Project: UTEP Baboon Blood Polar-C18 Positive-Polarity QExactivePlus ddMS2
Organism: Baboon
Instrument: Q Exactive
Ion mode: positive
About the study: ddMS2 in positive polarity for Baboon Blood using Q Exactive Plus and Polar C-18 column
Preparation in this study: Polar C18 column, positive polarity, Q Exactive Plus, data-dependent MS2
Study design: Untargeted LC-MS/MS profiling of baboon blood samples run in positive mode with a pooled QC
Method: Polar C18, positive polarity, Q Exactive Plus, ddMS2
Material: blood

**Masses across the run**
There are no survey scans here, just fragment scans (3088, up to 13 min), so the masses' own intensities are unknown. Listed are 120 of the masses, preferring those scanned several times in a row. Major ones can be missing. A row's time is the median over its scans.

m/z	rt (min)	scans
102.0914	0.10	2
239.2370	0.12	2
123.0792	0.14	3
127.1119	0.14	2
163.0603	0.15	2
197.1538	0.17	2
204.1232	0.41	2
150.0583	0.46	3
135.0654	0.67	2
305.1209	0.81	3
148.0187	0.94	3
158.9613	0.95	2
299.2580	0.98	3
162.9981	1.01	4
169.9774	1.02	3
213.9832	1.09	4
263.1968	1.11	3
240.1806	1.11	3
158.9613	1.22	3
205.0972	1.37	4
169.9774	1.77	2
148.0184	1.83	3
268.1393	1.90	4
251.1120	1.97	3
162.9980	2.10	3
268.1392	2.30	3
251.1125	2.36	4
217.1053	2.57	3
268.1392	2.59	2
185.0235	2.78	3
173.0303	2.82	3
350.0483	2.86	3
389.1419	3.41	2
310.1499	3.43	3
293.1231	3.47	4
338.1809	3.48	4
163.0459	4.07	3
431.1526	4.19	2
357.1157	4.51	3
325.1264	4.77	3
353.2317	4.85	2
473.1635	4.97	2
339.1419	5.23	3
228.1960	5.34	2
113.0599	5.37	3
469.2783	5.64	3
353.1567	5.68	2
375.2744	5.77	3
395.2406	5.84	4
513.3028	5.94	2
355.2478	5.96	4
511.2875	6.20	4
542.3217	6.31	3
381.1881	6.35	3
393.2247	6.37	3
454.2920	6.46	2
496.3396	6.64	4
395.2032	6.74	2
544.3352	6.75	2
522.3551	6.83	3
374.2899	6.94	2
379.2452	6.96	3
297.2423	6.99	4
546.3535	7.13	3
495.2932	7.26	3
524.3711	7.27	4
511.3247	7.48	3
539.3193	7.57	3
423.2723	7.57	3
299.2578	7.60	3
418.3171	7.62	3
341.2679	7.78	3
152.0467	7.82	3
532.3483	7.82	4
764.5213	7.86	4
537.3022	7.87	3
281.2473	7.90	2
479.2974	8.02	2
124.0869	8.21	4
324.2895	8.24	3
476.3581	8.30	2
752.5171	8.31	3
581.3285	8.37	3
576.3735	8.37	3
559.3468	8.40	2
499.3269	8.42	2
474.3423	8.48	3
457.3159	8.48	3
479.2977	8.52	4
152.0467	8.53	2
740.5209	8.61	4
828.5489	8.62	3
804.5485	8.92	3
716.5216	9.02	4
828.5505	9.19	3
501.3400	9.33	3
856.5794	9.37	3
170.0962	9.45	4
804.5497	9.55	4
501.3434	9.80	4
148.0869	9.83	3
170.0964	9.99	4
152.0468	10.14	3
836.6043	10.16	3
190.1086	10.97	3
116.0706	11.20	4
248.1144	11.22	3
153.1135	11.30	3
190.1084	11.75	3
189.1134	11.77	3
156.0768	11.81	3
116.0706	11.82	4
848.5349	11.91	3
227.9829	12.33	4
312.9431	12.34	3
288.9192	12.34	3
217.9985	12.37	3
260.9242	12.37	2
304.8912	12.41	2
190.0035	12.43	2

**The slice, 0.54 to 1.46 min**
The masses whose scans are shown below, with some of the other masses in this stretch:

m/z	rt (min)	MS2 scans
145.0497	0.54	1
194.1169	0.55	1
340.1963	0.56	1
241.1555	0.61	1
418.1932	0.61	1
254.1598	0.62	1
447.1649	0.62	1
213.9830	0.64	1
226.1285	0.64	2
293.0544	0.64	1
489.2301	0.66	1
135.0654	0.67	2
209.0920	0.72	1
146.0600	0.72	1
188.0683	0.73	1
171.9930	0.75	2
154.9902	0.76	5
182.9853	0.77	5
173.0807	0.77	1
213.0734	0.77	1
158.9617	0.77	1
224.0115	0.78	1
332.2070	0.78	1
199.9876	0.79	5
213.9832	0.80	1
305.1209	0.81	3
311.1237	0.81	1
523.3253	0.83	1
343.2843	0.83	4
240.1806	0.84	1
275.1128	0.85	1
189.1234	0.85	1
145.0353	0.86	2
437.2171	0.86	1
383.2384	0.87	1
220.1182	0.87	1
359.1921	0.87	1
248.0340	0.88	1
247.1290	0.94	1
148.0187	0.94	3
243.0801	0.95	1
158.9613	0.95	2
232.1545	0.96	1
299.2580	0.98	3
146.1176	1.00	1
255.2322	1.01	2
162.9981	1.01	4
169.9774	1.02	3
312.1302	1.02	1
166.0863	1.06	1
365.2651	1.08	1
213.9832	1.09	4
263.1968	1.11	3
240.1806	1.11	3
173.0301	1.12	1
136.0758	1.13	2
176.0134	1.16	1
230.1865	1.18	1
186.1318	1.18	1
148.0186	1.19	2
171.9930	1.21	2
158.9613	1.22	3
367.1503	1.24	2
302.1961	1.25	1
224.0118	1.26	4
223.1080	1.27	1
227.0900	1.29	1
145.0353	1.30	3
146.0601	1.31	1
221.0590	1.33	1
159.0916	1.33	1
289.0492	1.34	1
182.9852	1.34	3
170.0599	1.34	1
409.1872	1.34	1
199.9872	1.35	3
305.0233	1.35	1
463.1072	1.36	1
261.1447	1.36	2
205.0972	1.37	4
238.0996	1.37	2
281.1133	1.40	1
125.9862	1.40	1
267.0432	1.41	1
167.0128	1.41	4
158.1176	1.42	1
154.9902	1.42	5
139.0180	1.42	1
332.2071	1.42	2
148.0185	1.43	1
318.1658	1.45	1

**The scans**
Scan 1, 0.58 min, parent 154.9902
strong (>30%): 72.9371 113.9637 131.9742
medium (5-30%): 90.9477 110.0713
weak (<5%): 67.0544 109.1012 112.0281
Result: Likely inorganic or metal-containing ion.

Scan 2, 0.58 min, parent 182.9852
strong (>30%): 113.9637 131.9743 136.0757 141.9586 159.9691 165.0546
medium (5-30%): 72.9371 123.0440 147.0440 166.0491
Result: Probably not a sample metabolite as such: iron adduct ion, FeC5H7N2O2+.

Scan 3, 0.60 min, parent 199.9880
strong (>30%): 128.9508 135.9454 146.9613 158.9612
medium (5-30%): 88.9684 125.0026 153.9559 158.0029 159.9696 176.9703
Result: Likely inorganic or metal-containing ion.

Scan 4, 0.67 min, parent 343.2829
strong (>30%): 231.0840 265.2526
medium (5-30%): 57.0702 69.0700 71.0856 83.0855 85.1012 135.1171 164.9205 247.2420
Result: Assigned product ions: 265.2526 C18H33O+, 71.0856 C5H11+. Likely formula C20H38O4 ([M+H]+, ion C20H39O4+).
Chance of each structure for C20H38O4 [M+H]+:
- 9-acetyloxyoctadecanoic acid, CCCCCCCCCC(CCCCCCCC(=O)O)OC(C)=O (12%)
- 12-acetyloxyoctadecanoic acid, CCCCCCC(CCCCCCCCCCC(=O)O)OC(C)=O (4%)
- something else (84%)

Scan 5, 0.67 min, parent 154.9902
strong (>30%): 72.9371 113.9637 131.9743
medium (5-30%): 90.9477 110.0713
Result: Likely inorganic or metal-containing ion.

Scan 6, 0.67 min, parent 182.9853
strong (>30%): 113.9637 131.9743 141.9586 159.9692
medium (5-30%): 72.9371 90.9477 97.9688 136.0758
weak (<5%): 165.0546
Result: Likely inorganic or metal-containing ion.

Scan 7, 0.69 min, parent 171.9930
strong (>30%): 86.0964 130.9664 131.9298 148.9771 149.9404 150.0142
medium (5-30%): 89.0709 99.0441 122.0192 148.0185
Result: Likely inorganic or metal-containing ion.

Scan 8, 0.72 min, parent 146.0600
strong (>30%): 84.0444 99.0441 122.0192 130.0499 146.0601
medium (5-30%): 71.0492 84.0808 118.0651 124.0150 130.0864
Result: Tentative composition C9H8NO+. May be an in-source fragment. Much of the strong signal is not assigned to this ion.

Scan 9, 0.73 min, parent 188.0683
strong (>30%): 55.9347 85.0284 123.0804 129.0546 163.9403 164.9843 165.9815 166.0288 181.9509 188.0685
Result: Tentative composition C9H11NNaO2+. Another ion of the same compound would help confirm this. Much of the strong signal is not assigned to this ion.

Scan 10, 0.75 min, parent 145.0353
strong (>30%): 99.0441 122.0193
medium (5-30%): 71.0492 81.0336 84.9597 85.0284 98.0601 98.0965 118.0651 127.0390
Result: Low-mass fragments fit 99.0441 C5H7O2+, 85.0284 C4H5O2+, 81.0336 C5H5O+, 71.0492 C4H7O+.

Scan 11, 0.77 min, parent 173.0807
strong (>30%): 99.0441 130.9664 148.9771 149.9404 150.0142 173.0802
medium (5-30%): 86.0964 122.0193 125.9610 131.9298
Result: Low-mass fragments fit 99.0441 C5H7O2+.

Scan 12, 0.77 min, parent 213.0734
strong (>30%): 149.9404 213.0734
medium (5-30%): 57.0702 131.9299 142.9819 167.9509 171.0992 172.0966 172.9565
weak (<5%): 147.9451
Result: Tentative composition C8H14NaO5+. Another ion of the same compound would help confirm this. Much of the strong signal is not assigned to this ion.

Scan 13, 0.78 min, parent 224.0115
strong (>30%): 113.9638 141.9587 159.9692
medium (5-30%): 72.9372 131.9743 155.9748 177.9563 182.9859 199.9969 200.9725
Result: Likely inorganic or metal-containing ion.

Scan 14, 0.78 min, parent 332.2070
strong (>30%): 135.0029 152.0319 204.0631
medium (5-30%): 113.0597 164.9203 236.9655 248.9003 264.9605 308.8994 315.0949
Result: Low-mass fragments fit 113.0597 C6H9O2+.

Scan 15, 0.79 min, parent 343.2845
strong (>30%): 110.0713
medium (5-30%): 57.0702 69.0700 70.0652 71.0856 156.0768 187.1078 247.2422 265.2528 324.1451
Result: Low-mass fragments fit 110.0713 C5H8N3+, 71.0856 C5H11+, 70.0652 C4H8N+, 69.0700 C5H9+, 57.0702 C4H9+. Possible markers: 110.0713 (histidine immonium).

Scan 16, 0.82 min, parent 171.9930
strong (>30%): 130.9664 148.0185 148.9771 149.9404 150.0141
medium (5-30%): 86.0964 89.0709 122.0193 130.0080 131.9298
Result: Likely inorganic or metal-containing ion.

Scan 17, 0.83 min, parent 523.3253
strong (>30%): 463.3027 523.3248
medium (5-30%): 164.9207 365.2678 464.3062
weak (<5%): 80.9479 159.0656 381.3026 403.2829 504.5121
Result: Assigned ions: 463.3027 C25H44NaO6+, 159.0656 C7H11O4+. Tentatively 2,3-diacetyloxypropyl 12-acetyloxyoctadecanoate, CCCCCCC(CCCCCCCCCCC(=O)OCC(COC(C)=O)OC(C)=O)OC(C)=O or a related isomer (C27H48O8, [M+Na]+).
Chance of each structure for C27H48O8 [M+Na]+:
- 2,3-diacetyloxypropyl 12-acetyloxyoctadecanoate, CCCCCCC(CCCCCCCCCCC(=O)OCC(COC(C)=O)OC(C)=O)OC(C)=O (20%)
- 1,3-diacetyloxypropan-2-yl 12-acetyloxyoctadecanoate, CCCCCCC(CCCCCCCCCCC(=O)OC(COC(C)=O)COC(C)=O)OC(C)=O (7%)
- CCCCCCCC(CCCCCCCCCC(=O)OCC(COC(C)=O)OC(C)=O)OC(C)=O (6%)
- 2,3-diacetyloxypropyl 3-acetyloxyoctadecanoate, CCCCCCCCCCCCCCCC(CC(=O)OCC(COC(C)=O)OC(C)=O)OC(C)=O (3%)
- something else (64%)

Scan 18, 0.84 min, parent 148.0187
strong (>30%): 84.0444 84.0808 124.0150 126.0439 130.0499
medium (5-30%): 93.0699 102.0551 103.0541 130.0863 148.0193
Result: Not annotated.

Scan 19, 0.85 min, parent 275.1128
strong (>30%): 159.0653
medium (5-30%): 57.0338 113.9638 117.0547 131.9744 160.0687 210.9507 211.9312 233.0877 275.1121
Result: Ranked ion formulas (unconfirmed): C12H19O7+, score 0.18. Low-mass fragments fit 159.0653 C7H11O4+, 117.0547 C5H9O3+, 57.0338 C3H5O+.

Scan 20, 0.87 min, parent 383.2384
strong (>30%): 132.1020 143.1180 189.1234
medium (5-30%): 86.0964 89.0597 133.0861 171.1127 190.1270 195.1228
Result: Ranked ion formulas (unconfirmed): C16H35N2O8+, score 0.30. Low-mass fragments fit 171.1127 C8H15N2O2+, 143.1180 C7H15N2O+, 132.1020 C6H14NO2+, 89.0597 C4H9O2+, 86.0964 C5H12N+.

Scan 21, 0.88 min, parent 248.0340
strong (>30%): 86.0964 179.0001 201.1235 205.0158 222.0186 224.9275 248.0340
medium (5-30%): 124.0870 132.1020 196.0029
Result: Low-mass fragments fit 124.0870 C6H10N3+.

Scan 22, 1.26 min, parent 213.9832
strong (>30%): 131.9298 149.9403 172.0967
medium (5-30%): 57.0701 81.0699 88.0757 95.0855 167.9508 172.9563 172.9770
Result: No annotation.

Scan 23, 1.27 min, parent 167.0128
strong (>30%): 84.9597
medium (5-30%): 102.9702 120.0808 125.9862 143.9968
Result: Probably not a sample metabolite as such: calcium adduct ion, CaC5H7N2O2+.

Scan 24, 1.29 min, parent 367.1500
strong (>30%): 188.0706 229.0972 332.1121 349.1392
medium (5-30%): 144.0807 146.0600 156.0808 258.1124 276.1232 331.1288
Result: Fragments: 349.1392 C17H21N2O6+, 332.1121 C17H18NO6+, 229.0972 C13H13N2O2+, 188.0706 C11H10NO2+. [M+H]+ of C17H22N2O7; probably 1-beta-D-Glucopyranosyl-L-tryptophan, NC(Cc1cn(C2OC(CO)C(O)C(O)C2O)c2ccccc12)C(=O)O or a near isomer.

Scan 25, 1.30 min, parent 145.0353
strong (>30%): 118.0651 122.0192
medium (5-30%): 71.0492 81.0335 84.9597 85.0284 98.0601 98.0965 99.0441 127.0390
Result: Low-mass fragments fit 99.0441 C5H7O2+, 85.0284 C4H5O2+, 81.0335 C5H5O+, 71.0492 C4H7O+.

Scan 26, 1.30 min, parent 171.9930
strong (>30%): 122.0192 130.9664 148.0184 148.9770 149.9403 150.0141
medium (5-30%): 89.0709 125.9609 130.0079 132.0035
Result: Likely inorganic or metal-containing ion.

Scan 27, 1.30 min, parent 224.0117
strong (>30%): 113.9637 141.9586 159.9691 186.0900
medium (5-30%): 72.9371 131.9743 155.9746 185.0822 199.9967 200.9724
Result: Likely inorganic or metal-containing ion.

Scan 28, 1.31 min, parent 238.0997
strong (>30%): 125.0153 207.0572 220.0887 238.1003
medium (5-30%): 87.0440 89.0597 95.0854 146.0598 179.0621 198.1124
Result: Peaks explained: 220.0887 C13H15ClN+, 207.0572 C12H12ClO+, 125.0153 C7H6Cl+. [M+H]+ of C13H16ClNO, probably Ketamine, CNC1(c2ccccc2Cl)CCCCC1=O.
Chance of each structure for C13H16ClNO [M+H]+:
- Ketamine, CNC1(c2ccccc2Cl)CCCCC1=O (81%)
- 1-(2-Chloro-N-methylbenzimidoyl)cyclopentanol, CN=C(c1ccccc1Cl)C1(O)CCCC1 (5%)
- 1-(2-chlorophenyl)-2-methyliminocyclohexan-1-ol, CN=C1CCCCC1(O)c1ccccc1Cl (4%)
- something else (10%)

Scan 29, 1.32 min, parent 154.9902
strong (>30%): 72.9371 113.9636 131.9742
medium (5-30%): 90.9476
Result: Likely inorganic or metal-containing ion.

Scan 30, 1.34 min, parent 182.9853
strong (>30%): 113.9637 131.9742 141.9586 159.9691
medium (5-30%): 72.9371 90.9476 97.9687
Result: Likely inorganic or metal-containing ion.

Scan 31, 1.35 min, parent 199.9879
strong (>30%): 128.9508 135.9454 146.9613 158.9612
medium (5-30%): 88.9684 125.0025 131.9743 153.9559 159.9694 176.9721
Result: Likely inorganic or metal-containing ion.

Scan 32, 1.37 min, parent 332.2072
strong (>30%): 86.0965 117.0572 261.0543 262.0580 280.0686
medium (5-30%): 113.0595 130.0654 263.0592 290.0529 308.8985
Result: Tentative composition C16H30NO6+. This spectrum alone may not be enough to confirm it. Much of the strong signal is not assigned to this ion.

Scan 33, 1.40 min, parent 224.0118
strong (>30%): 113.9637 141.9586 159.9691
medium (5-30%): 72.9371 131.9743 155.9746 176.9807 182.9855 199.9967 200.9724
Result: Likely inorganic or metal-containing ion.

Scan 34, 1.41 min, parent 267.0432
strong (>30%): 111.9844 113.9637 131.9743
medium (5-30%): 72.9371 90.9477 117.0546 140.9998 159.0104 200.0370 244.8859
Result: Probably not a sample metabolite as such: iron adduct ion, FeC10H15N2O3+.

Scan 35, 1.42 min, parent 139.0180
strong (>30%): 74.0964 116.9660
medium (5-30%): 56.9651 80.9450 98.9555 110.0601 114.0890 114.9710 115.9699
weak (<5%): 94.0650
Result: No confident match or formula.

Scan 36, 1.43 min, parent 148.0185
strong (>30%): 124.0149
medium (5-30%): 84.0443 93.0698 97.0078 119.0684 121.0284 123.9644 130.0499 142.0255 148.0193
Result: Unknown.

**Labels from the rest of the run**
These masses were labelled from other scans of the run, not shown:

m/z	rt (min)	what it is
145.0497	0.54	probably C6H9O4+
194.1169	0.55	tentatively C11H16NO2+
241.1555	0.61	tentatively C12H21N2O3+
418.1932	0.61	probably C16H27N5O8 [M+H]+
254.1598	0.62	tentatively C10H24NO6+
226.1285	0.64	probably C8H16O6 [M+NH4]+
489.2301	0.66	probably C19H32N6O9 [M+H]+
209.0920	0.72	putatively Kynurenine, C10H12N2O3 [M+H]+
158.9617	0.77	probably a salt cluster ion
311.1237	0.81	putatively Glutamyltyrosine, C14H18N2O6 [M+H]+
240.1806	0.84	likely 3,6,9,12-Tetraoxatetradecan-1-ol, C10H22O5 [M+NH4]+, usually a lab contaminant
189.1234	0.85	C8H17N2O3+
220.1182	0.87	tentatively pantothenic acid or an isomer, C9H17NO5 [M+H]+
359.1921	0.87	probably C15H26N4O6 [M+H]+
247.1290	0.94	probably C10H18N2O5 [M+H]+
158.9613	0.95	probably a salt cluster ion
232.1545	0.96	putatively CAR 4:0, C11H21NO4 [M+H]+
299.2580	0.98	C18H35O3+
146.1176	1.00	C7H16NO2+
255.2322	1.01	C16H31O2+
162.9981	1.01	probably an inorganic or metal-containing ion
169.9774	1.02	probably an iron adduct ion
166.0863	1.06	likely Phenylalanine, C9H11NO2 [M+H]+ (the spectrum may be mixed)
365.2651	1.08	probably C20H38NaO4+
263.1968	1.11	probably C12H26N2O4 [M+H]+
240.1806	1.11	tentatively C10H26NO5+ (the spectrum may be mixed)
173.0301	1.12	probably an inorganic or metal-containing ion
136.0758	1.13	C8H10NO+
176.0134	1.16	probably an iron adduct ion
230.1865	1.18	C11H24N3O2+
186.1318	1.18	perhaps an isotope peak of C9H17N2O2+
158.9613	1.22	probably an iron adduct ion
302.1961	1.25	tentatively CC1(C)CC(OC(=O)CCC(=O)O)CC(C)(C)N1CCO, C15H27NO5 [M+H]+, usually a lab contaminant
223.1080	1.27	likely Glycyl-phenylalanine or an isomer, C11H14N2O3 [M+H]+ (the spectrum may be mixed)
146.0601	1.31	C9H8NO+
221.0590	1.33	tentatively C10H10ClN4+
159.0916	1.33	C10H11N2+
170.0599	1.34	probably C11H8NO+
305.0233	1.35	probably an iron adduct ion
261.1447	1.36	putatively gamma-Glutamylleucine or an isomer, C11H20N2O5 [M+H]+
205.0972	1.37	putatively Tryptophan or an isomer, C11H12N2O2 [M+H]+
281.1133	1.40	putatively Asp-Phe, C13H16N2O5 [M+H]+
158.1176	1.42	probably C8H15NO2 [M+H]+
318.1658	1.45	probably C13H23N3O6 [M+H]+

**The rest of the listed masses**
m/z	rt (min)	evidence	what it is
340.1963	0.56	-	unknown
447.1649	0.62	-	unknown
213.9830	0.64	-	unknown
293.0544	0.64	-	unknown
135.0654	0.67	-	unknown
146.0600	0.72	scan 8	tentatively C9H8NO+ (the spectrum may be mixed)
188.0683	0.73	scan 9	tentatively C9H11NNaO2+ (the spectrum may be mixed)
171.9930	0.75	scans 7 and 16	probably an inorganic or metal-containing ion
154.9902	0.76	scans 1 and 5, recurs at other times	probably an inorganic or metal-containing ion (perhaps background, or a peak's tail)
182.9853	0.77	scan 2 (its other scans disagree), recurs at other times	probably an iron adduct ion (perhaps background, or a peak's tail)
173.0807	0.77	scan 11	unknown
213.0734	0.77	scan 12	tentatively C8H14NaO5+ (the spectrum may be mixed)
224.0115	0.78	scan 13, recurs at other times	probably an inorganic or metal-containing ion (perhaps background, or a peak's tail)
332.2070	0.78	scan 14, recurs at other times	unknown (perhaps background, or a peak's tail)
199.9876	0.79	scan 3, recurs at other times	probably an inorganic or metal-containing ion (perhaps background, or a peak's tail)
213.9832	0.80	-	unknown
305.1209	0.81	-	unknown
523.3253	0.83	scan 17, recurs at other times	tentatively 2,3-diacetyloxypropyl 12-acetyloxyoctadecanoate or an isomer, C27H48O8 [M+Na]+ (perhaps background, or a peak's tail)
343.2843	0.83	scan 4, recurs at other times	probably C20H38O4 [M+H]+ (perhaps background, or a peak's tail)
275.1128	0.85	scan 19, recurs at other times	unknown (perhaps background, or a peak's tail)
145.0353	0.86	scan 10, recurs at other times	unknown (perhaps background, or a peak's tail)
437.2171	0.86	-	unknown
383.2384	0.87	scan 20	unknown
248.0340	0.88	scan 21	unknown
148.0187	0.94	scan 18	unknown
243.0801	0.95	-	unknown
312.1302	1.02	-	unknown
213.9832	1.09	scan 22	unknown
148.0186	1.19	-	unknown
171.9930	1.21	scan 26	probably an inorganic or metal-containing ion
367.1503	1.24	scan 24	likely 1-beta-D-Glucopyranosyl-L-tryptophan or an isomer, C17H22N2O7 [M+H]+
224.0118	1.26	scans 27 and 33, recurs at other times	probably an inorganic or metal-containing ion (perhaps background, or a peak's tail)
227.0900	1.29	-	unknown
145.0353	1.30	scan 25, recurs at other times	unknown (perhaps background, or a peak's tail)
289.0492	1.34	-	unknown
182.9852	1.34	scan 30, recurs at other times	probably an inorganic or metal-containing ion (perhaps background, or a peak's tail)
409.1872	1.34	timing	probably [2M+H]+ of the molecule that gives 205.0972 (putatively Tryptophan or an isomer)
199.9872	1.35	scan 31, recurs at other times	probably an inorganic or metal-containing ion (perhaps background, or a peak's tail)
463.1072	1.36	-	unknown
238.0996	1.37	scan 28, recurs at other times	likely Ketamine, C13H16ClNO [M+H]+ (perhaps background, or a peak's tail)
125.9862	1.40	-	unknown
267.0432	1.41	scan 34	probably an iron adduct ion
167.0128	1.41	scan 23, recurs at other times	probably a calcium adduct ion (perhaps background, or a peak's tail)
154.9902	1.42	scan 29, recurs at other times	probably an inorganic or metal-containing ion (perhaps background, or a peak's tail)
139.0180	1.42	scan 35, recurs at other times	unknown (perhaps background, or a peak's tail)
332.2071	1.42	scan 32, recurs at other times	tentatively C16H30NO6+ (the spectrum may be mixed) (perhaps background, or a peak's tail)
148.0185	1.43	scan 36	unknown

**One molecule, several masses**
- At 1.37 min, 2 masses probably come from one molecule, putatively Tryptophan or an isomer (C11H12N2O2): 205.0972 [M+H]+ and 409.1872 [2M+H]+.